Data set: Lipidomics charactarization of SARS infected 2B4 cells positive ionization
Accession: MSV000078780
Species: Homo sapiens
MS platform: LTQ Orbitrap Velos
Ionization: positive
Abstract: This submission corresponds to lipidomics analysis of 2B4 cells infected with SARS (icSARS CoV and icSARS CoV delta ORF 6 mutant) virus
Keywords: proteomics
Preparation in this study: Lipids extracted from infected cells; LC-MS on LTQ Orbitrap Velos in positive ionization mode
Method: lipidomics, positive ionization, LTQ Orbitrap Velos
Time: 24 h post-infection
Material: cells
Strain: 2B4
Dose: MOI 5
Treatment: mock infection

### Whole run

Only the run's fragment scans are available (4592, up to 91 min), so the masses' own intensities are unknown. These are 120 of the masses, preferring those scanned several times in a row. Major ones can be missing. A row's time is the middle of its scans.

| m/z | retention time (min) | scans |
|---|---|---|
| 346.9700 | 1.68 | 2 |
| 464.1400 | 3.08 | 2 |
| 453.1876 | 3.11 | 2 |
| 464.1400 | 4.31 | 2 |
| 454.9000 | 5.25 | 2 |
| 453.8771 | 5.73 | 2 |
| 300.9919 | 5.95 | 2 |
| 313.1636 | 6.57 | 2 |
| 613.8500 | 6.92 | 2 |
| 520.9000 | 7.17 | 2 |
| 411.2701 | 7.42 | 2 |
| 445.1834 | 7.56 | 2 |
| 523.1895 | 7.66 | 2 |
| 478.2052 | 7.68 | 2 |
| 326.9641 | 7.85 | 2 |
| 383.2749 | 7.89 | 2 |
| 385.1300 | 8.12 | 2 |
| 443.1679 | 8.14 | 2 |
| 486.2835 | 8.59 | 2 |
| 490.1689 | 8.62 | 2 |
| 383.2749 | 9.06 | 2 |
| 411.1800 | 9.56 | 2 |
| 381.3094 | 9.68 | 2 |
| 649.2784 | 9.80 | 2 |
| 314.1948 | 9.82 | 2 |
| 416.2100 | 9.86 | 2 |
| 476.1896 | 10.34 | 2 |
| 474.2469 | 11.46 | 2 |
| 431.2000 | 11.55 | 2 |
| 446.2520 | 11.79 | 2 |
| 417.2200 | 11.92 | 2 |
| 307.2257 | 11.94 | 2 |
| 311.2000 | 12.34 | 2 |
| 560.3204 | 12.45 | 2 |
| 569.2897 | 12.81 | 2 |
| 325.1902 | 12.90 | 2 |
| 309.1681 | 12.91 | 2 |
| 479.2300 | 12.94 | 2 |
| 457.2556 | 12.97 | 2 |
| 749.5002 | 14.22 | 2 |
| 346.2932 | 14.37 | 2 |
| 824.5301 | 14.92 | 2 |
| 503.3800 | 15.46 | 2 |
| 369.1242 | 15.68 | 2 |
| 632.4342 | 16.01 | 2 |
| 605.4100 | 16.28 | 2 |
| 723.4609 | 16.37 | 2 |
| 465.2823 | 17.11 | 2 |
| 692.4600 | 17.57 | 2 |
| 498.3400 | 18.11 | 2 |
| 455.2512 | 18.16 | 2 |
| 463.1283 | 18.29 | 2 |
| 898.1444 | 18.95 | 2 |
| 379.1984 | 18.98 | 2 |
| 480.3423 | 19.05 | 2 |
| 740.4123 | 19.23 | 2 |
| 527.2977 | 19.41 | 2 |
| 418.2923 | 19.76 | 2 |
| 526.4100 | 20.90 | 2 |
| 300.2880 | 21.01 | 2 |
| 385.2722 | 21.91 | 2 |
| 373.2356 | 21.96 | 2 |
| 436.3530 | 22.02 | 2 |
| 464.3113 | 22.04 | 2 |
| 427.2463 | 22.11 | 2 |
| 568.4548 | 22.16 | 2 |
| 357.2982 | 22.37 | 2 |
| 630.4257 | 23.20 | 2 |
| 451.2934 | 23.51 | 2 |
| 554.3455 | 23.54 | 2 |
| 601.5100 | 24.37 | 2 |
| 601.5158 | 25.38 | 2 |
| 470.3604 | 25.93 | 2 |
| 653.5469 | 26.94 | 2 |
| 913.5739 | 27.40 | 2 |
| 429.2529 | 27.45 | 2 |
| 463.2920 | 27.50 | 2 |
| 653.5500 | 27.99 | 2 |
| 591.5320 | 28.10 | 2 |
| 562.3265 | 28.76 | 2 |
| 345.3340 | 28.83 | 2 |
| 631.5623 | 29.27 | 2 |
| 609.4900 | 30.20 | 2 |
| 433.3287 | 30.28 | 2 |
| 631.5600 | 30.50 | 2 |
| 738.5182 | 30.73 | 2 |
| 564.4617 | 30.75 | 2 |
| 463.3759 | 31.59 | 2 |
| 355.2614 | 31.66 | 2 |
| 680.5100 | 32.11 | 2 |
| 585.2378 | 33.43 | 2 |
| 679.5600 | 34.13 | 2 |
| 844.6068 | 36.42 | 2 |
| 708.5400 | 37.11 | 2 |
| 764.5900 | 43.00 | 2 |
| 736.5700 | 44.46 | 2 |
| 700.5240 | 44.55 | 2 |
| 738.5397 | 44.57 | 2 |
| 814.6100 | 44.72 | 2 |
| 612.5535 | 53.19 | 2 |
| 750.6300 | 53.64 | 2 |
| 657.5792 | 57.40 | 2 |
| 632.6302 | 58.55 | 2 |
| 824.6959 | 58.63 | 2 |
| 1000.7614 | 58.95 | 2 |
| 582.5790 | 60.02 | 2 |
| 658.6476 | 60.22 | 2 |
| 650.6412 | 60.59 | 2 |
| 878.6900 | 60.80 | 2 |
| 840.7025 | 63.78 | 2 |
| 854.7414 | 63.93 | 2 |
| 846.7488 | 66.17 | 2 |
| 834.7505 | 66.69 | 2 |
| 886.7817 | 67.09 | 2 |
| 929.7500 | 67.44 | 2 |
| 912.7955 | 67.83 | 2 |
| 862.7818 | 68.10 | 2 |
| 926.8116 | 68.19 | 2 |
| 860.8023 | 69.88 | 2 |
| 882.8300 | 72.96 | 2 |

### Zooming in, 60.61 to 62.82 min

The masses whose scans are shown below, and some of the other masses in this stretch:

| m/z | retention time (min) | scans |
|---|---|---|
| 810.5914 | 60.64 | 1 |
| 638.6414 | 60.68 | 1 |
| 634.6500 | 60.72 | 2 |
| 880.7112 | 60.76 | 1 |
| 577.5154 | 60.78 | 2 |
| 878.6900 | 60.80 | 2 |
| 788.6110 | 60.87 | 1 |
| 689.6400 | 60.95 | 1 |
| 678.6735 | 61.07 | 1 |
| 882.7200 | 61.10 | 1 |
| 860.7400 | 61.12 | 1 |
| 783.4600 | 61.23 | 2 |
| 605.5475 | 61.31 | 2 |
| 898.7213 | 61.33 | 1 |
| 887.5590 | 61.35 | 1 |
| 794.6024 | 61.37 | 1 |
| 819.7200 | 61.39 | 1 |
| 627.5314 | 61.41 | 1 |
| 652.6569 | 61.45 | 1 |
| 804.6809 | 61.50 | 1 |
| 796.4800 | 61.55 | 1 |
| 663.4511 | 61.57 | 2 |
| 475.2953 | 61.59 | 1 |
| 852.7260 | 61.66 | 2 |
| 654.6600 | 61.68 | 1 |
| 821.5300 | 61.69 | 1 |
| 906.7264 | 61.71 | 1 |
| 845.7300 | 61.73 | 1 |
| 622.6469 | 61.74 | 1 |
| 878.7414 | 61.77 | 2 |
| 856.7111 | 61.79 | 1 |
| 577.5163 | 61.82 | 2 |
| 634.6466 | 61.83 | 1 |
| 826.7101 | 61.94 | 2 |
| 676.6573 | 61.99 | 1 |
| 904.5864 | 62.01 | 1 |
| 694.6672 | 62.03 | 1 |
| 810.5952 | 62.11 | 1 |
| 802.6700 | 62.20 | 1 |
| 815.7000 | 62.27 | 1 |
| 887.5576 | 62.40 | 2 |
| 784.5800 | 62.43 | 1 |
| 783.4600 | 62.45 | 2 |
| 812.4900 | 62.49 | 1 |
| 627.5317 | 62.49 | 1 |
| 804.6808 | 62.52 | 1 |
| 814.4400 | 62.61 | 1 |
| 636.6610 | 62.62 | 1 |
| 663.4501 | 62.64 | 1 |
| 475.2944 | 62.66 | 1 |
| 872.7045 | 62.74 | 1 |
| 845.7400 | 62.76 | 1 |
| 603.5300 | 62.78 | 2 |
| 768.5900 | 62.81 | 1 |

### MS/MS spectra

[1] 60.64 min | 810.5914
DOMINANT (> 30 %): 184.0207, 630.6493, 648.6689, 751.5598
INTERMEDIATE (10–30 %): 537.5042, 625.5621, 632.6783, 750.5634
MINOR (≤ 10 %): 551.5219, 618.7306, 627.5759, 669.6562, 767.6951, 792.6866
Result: Tentatively the lipid PC 36:1 (C44H86NO8P, [M+Na]+). Another ion of the same compound would help confirm this. Estimated probability 0.52.
Fragment ions: m/z 184.0207 C5H7NNaO5+; m/z 625.5621 C37H79NaO3P+; m/z 630.6493 C41H85NNaO+

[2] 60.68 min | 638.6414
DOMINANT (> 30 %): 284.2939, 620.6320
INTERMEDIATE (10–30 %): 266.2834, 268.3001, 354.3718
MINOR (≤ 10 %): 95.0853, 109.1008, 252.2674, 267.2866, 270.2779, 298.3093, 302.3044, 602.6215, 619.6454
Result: Likely the lipid Cer 41:0;O2 (C41H83NO3, [M+H]+). Estimated probability 0.81.
Fragment ions: m/z 95.0853 C7H11+; m/z 266.2834 C18H36N+; m/z 268.3001 C18H38N+; m/z 284.2939 C18H38NO+; m/z 302.3044 C18H40NO2+; m/z 354.3718 C23H48NO+; m/z 602.6215 C41H80NO+ loss of 2 H2O; m/z 620.6320 C41H82NO2+ loss of H2O

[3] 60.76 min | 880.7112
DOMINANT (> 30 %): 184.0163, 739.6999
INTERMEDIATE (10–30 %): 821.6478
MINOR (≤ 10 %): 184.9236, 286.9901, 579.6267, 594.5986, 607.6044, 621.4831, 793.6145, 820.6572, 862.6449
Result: Ion formula probably C52H99NO7P+. This scan alone may not settle the call.

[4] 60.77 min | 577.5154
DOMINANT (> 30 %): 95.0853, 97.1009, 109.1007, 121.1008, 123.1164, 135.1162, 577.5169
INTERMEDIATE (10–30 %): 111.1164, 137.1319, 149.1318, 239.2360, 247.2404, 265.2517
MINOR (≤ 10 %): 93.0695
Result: The ion is C37H69O4+. Estimated probability 1.00. Likely class: Glycerolipids.
Fragment ions: m/z 93.0695 C7H9+; m/z 95.0853 C7H11+; m/z 97.1009 C7H13+; m/z 109.1007 C8H13+; m/z 111.1164 C8H15+; m/z 121.1008 C9H13+; m/z 123.1164 C9H15+; m/z 135.1162 C10H15+; m/z 137.1319 C10H17+; m/z 149.1318 C11H17+; m/z 239.2360 C16H31O+; m/z 247.2404 C18H31+; m/z 265.2517 C18H33O+; m/z 577.5169 C37H69O4+ precursor

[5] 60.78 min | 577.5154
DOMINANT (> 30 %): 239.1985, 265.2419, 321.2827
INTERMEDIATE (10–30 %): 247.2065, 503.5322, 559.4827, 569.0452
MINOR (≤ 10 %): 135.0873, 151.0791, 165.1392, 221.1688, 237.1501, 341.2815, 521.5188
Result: The ion is C37H69O4+. This scan alone may not settle the call.

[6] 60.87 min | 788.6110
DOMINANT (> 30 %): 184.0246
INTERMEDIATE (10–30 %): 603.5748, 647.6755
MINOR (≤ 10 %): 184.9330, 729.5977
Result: Ion formula probably C44H87NO8P+. This scan alone may not settle the call.

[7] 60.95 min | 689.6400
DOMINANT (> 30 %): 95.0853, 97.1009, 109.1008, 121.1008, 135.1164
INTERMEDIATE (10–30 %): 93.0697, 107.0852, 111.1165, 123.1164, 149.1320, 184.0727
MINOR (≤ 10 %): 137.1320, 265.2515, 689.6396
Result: Ion formula probably C45H85O4+.
Fragment ions: m/z 93.0697 C7H9+; m/z 95.0853 C7H11+; m/z 97.1009 C7H13+; m/z 107.0852 C8H11+; m/z 109.1008 C8H13+; m/z 111.1165 C8H15+; m/z 121.1008 C9H13+; m/z 123.1164 C9H15+; m/z 135.1164 C10H15+; m/z 137.1320 C10H17+; m/z 149.1320 C11H17+; m/z 265.2515 C18H33O+; m/z 689.6396 C45H85O4+ precursor

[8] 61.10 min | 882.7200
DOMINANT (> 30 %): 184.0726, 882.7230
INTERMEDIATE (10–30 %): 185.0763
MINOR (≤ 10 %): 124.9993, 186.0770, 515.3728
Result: Likely the lipid PC O-44:4 (C52H98NO7P, [M+H]+). What was isolated is the M+2 isotope of that ion. Estimated probability 0.77.

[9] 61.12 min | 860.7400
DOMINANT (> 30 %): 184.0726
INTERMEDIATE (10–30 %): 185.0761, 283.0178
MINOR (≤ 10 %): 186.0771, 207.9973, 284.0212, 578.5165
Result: Level 3: PC O-42:0 | C50H102NO7P | [M+H]+.
Fragment ions: m/z 184.0726 C5H15NO4P+

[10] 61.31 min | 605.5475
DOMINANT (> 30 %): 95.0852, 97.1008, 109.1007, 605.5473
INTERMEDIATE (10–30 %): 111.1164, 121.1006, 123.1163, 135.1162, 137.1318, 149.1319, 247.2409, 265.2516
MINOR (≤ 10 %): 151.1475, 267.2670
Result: C39H73O4+; most likely C39H74O5 as [M+H-H2O]+. No structure assigned. Estimated probability 0.95. Likely class: Glycerolipids.
Fragment ions: m/z 95.0852 C7H11+; m/z 97.1008 C7H13+; m/z 109.1007 C8H13+; m/z 111.1164 C8H15+; m/z 121.1006 C9H13+; m/z 123.1163 C9H15+; m/z 135.1162 C10H15+; m/z 137.1318 C10H17+; m/z 149.1319 C11H17+; m/z 151.1475 C11H19+; m/z 247.2409 C18H31+; m/z 265.2516 C18H33O+; m/z 267.2670 C18H35O+; m/z 605.5473 C39H73O4+ precursor

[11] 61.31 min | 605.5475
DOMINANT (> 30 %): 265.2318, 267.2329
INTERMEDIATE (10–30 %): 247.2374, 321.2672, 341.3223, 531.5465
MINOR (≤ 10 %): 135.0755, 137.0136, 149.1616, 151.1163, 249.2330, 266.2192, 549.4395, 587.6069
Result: Ion formula probably C39H73O4+. This scan alone may not settle the call.

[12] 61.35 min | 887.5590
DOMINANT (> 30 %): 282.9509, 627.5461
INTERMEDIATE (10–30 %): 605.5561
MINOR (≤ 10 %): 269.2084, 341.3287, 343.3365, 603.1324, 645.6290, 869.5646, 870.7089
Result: Tentatively the lipid PI 38:4 (C47H83O13P, [M+H]+). This scan alone may not settle the call. Estimated probability 0.67.

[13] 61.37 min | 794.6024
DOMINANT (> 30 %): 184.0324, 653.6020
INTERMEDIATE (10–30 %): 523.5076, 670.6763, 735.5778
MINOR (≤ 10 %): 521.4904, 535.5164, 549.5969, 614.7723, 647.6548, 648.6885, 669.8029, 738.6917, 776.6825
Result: Tentatively the lipid PC 38:3 (C46H86NO8P, [M+H-H2O]+).

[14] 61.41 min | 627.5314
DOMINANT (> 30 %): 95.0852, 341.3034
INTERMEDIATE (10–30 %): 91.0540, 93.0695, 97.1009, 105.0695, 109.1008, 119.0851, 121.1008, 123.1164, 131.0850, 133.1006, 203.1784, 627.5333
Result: C41H71O4+; most likely C41H72O5 as [M+H-H2O]+. No structure assigned. Estimated probability 0.95. Likely class: Glycerolipids.
Fragment ions: m/z 91.0540 C7H7+; m/z 93.0695 C7H9+; m/z 95.0852 C7H11+; m/z 97.1009 C7H13+; m/z 105.0695 C8H9+; m/z 109.1008 C8H13+; m/z 119.0851 C9H11+; m/z 121.1008 C9H13+; m/z 123.1164 C9H15+; m/z 131.0850 C10H11+; m/z 133.1006 C10H13+; m/z 203.1784 C15H23+; m/z 341.3034 C21H41O3+; m/z 627.5333 C41H71O4+ precursor

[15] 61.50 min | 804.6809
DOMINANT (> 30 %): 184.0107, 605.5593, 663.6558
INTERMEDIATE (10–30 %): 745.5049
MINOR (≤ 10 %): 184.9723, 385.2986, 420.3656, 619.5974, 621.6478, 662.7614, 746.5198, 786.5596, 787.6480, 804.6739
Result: Ion formula probably C46H95NO7P+. This scan alone may not settle the call. Much of the strong signal is not assigned to this ion.

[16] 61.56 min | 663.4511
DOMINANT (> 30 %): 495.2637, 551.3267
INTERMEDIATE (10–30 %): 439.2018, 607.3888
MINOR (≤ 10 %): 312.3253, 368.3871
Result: [M+H]+ of Tris(2,4-di-tert-butylphenyl)phosphate (C42H63O4P); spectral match. CC(C)(C)c1ccc(OP(=O)(Oc2ccc(C(C)(C)C)cc2C(C)(C)C)Oc2ccc(C(C)(C)C)cc2C(C)(C)C)c(C(C)(C)C)c1. Compound class: Organic phosphoric acids and derivatives.
Fragment ions: m/z 439.2018 C26H32O4P+; m/z 495.2637 C30H40O4P+; m/z 551.3267 C34H48O4P+; m/z 607.3888 C38H56O4P+ loss of C4H8

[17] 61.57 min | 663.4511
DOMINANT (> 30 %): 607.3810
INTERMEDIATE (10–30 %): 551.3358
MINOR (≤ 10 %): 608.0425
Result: Ion formula probably C42H64O4P+. Much of the strong signal is not assigned to this ion.

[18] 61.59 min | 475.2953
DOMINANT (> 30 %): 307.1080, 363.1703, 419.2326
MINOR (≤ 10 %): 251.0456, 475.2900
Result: C28H44O4P+; most likely C28H43O4P as [M+H]+. No structure assigned. Estimated probability 0.99. Likely class: Organic phosphoric acids and derivatives.
Structure candidates for C28H43O4P [M+H]+, most likely first: bis(2,4-ditert-butylphenyl) hydrogen phosphate, CC(C)(C)c1ccc(OP(=O)(O)Oc2ccc(C(C)(C)C)cc2C(C)(C)C)c(C(C)(C)C)c1 (0.36); not listed (0.64)
Fragment ions: m/z 251.0456 C12H12O4P+; m/z 307.1080 C16H20O4P+; m/z 363.1703 C20H28O4P+; m/z 419.2326 C24H36O4P+ loss of C4H8; m/z 475.2900 C28H44O4P+ precursor

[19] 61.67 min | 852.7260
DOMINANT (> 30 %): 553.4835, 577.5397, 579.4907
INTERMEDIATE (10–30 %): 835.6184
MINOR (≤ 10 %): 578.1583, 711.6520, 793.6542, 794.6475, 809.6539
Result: Ion formula probably C51H98NO8+. This scan alone may not settle the call. Estimated probability 0.90.
Fragment ions: m/z 793.6542 C48H89O8+ loss of C3H9N

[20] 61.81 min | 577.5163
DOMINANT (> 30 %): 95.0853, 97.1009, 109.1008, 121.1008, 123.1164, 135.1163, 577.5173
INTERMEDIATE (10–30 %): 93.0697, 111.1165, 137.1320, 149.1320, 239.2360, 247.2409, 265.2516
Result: The ion is C37H69O4+. Estimated probability 1.00. Likely class: Glycerolipids.
Fragment ions: m/z 93.0697 C7H9+; m/z 95.0853 C7H11+; m/z 97.1009 C7H13+; m/z 109.1008 C8H13+; m/z 111.1165 C8H15+; m/z 121.1008 C9H13+; m/z 123.1164 C9H15+; m/z 135.1163 C10H15+; m/z 137.1320 C10H17+; m/z 149.1320 C11H17+; m/z 239.2360 C16H31O+; m/z 247.2409 C18H31+; m/z 265.2516 C18H33O+; m/z 577.5173 C37H69O4+ precursor

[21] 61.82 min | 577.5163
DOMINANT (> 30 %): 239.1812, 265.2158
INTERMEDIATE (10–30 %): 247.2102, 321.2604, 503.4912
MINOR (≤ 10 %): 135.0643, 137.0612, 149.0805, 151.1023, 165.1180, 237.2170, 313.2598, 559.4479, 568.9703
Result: The ion is C37H69O4+.

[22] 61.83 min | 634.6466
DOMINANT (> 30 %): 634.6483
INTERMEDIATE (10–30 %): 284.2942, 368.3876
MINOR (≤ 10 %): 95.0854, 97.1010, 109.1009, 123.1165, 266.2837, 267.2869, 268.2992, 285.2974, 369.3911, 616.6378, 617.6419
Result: Tentatively the lipid Cer 42:0;O2 (C42H85NO3, [M+H-H2O]+). Estimated probability 0.59.
Fragment ions: m/z 95.0854 C7H11+; m/z 97.1010 C7H13+; m/z 109.1009 C8H13+; m/z 123.1165 C9H15+; m/z 266.2837 C18H36N+; m/z 268.2992 C18H38N+; m/z 284.2942 C18H38NO+; m/z 368.3876 C24H50NO+; m/z 616.6378 C42H82NO+ loss of H2O; m/z 634.6483 C42H84NO2+ precursor

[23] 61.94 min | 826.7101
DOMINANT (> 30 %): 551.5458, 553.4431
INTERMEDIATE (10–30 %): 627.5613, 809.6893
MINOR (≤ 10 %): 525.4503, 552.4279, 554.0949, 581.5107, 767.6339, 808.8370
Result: The ion is C49H96NO8+. This scan alone may not settle the call.

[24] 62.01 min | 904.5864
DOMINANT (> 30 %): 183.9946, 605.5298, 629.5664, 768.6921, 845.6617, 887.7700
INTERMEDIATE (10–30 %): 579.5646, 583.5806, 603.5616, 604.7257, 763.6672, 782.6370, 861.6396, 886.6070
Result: Ion formula probably C47H87NO13P+. Much of the strong signal is not assigned to this ion.

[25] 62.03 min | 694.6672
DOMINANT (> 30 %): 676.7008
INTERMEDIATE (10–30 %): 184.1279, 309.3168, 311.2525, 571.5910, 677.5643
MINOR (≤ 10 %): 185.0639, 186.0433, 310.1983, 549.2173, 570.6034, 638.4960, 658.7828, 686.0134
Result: Ion formula probably C44H88NO4+. Another ion of the same compound would help confirm this. Much of the strong signal is not assigned to this ion.

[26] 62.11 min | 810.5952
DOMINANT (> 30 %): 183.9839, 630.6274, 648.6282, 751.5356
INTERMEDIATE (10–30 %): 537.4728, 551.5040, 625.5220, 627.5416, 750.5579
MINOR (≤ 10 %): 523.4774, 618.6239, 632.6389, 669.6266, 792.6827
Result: Tentatively the lipid PC 38:4 (C46H84NO8P, [M+H]+). This scan alone may not settle the call. Estimated probability 0.69.
Fragment ions: m/z 551.5040 C38H65NO+•; m/z 625.5220 C44H67NO+•; m/z 648.6282 C42H82NO3+

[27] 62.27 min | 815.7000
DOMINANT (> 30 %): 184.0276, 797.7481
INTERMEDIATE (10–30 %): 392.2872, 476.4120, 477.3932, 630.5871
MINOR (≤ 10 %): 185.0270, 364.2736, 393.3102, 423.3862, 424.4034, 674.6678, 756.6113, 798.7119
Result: Tentatively the lipid SM 42:1;O2 (C47H95N2O6P, [M+H]+). This scan alone may not settle the call. Estimated probability 0.62.
Fragment ions: m/z 184.0276 C8H9O3P+•

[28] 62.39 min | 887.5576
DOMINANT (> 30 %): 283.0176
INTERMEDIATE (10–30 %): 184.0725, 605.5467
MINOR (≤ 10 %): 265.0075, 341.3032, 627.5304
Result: C45H85NaO13P+; most likely C45H85O13P as [M+Na]+. No structure assigned. Estimated probability 0.99. Likely class: Glycerophospholipids.
Fragment ions: m/z 283.0176 C6H13NaO9P+

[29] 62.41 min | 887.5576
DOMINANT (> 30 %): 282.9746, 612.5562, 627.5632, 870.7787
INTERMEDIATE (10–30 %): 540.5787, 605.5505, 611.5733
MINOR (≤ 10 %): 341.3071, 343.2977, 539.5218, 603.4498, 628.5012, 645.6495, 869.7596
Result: Ion formula probably C45H85NaO13P+. Estimated probability 0.57.
Fragment ions: m/z 343.2977 C24H39O+; m/z 605.5505 C39H73O4+

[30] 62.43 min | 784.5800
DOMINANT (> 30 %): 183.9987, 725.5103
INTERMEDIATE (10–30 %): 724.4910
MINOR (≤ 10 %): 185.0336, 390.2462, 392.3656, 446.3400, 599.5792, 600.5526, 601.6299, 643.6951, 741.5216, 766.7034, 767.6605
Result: Ion formula probably C44H83NO8P+. This scan alone may not settle the call.

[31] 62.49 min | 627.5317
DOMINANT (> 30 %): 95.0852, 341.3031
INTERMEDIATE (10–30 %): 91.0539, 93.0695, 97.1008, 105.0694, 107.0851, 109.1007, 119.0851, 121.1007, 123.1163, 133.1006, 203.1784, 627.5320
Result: C41H71O4+; most likely C41H72O5 as [M+H-H2O]+. No structure assigned. Estimated probability 0.95. Likely class: Glycerolipids.
Fragment ions: m/z 91.0539 C7H7+; m/z 93.0695 C7H9+; m/z 95.0852 C7H11+; m/z 97.1008 C7H13+; m/z 105.0694 C8H9+; m/z 107.0851 C8H11+; m/z 109.1007 C8H13+; m/z 119.0851 C9H11+; m/z 121.1007 C9H13+; m/z 123.1163 C9H15+; m/z 133.1006 C10H13+; m/z 203.1784 C15H23+; m/z 341.3031 C21H41O3+; m/z 627.5320 C41H71O4+ precursor

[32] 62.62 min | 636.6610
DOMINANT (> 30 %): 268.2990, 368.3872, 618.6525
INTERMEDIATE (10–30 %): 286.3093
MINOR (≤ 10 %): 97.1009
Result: [M+H]+ of C42H85NO2; a weak lead is N-[(2S,3R)-3-hydroxyoctadecan-2-yl]tetracosanamide, CCCCCCCCCCCCCCCCCCCCCCCC(=O)NC(C)C(O)CCCCCCCCCCCCCCC or something close to it. Estimated probability 0.53.
Fragment ions: m/z 268.2990 C18H38N+; m/z 286.3093 C18H40NO+; m/z 368.3872 C24H50NO+; m/z 618.6525 C42H84NO+ loss of H2O

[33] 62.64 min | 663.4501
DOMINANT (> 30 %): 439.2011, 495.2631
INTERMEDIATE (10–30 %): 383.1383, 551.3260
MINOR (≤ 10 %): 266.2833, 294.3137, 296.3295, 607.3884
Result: Level 2: Tris(2,4-di-tert-butylphenyl)phosphate | C42H63O4P | [M+H]+ | CC(C)(C)c1ccc(OP(=O)(Oc2ccc(C(C)(C)C)cc2C(C)(C)C)Oc2ccc(C(C)(C)C)cc2C(C)(C)C)c(C(C)(C)C)c1 No standard was run, so an isomer is possible. Belongs to Organic acids and derivatives / Organic phosphoric acids and derivatives.
Fragment ions: m/z 383.1383 C22H24O4P+; m/z 439.2011 C26H32O4P+; m/z 495.2631 C30H40O4P+; m/z 551.3260 C34H48O4P+; m/z 607.3884 C38H56O4P+ loss of C4H8

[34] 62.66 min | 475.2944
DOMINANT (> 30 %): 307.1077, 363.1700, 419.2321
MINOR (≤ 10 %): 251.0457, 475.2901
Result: C28H44O4P+; most likely C28H43O4P as [M+H]+. No structure assigned. Estimated probability 0.99. Likely class: Organic phosphoric acids and derivatives.
Structure candidates for C28H43O4P [M+H]+, most likely first: bis(2,4-ditert-butylphenyl) hydrogen phosphate, CC(C)(C)c1ccc(OP(=O)(O)Oc2ccc(C(C)(C)C)cc2C(C)(C)C)c(C(C)(C)C)c1 (0.36); not listed (0.64)
Fragment ions: m/z 251.0457 C12H12O4P+; m/z 307.1077 C16H20O4P+; m/z 363.1700 C20H28O4P+; m/z 419.2321 C24H36O4P+ loss of C4H8; m/z 475.2901 C28H44O4P+ precursor

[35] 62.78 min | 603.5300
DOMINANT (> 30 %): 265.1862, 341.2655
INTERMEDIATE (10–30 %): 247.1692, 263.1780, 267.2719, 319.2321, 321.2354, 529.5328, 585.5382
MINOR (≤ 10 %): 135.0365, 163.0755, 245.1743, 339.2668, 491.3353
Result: The ion is C39H71O4+. This scan alone may not settle the call.

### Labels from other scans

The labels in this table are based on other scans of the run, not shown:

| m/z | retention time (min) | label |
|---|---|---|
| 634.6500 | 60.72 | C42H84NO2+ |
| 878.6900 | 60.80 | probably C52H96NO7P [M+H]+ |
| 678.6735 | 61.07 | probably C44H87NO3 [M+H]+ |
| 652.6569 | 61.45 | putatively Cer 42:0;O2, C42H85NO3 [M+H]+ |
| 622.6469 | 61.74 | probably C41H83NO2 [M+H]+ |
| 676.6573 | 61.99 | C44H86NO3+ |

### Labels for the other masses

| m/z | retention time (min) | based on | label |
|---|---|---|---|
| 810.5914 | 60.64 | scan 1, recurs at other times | tentatively PC 36:1, C44H86NO8P [M+Na]+ (perhaps background, or a peak's tail) |
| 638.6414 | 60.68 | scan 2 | likely Cer 41:0;O2, C41H83NO3 [M+H]+ |
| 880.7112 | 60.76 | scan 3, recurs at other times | tentatively C52H99NO7P+ (perhaps background, or a peak's tail) |
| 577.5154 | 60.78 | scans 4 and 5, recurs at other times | C37H69O4+ (perhaps background, or a peak's tail) |
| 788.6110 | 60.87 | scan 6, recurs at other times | tentatively C44H87NO8P+ (perhaps background, or a peak's tail) |
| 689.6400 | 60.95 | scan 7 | tentatively C45H85O4+ |
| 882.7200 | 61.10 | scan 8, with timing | probably [M+Na]+ of the molecule that gives 860.7400 (PC O-42:0) |
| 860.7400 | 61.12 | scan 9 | PC O-42:0, C50H102NO7P [M+H]+ |
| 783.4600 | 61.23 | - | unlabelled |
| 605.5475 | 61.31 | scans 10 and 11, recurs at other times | probably C39H74O5 [M+H-H2O]+ (perhaps background, or a peak's tail) |
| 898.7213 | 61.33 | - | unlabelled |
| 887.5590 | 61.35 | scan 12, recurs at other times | tentatively PI 38:4, C47H83O13P [M+H]+ (perhaps background, or a peak's tail) |
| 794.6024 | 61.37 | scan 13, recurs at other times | tentatively PC 38:3, C46H86NO8P [M+H-H2O]+ (perhaps background, or a peak's tail) |
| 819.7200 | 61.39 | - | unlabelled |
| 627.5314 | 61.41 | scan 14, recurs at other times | probably C41H72O5 [M+H-H2O]+ (perhaps background, or a peak's tail) |
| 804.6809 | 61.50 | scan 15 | tentatively C46H95NO7P+ (the spectrum may be mixed) |
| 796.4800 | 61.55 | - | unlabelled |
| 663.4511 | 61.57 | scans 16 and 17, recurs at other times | putatively Tris(2,4-di-tert-butylphenyl)phosphate, C42H63O4P [M+H]+, usually a lab contaminant (perhaps background, or a peak's tail) |
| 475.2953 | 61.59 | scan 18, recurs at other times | probably C28H43O4P [M+H]+ (perhaps background, or a peak's tail) |
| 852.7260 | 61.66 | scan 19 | tentatively C51H98NO8+ |
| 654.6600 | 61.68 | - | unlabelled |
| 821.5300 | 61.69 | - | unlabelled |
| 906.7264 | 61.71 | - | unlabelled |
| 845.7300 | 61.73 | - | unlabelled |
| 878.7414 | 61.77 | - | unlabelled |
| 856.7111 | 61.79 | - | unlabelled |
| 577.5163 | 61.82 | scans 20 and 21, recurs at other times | C37H69O4+ (perhaps background, or a peak's tail) |
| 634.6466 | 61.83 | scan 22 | tentatively Cer 42:0;O2, C42H85NO3 [M+H-H2O]+ |
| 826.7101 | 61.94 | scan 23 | probably C49H96NO8+ |
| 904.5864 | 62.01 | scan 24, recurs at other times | tentatively C47H87NO13P+ (the spectrum may be mixed) (perhaps background, or a peak's tail) |
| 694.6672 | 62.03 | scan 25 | tentatively C44H88NO4+ (the spectrum may be mixed) |
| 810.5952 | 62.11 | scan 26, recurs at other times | tentatively PC 38:4, C46H84NO8P [M+H]+ (perhaps background, or a peak's tail) |
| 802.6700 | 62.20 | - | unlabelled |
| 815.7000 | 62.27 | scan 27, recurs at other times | tentatively SM 42:1;O2, C47H95N2O6P [M+H]+ (perhaps background, or a peak's tail) |
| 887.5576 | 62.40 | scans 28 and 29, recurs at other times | probably C45H85O13P [M+Na]+ (perhaps background, or a peak's tail) |
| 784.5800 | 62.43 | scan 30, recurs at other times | tentatively C44H83NO8P+ (perhaps background, or a peak's tail) |
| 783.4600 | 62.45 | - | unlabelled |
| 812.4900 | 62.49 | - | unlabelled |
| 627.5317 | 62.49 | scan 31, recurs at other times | probably C41H72O5 [M+H-H2O]+ (perhaps background, or a peak's tail) |
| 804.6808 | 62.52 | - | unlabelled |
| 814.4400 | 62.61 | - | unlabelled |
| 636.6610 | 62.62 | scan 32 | tentatively N-[(2S,3R)-3-hydroxyoctadecan-2-yl]tetracosanamide or an isomer, C42H85NO2 [M+H]+ |
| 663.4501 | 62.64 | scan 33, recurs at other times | putatively Tris(2,4-di-tert-butylphenyl)phosphate, C42H63O4P [M+H]+, usually a lab contaminant (perhaps background, or a peak's tail) |
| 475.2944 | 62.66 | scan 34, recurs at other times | probably C28H43O4P [M+H]+ (perhaps background, or a peak's tail) |
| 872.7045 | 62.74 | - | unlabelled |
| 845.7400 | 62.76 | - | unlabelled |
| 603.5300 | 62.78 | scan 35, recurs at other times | probably C39H71O4+ (perhaps background, or a peak's tail) |
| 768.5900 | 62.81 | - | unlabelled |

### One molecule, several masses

- At 61.12 min, 2 masses probably come from one molecule, PC O-42:0 (C50H102NO7P): 860.7400 [M+H]+ and 882.7200 [M+Na]+.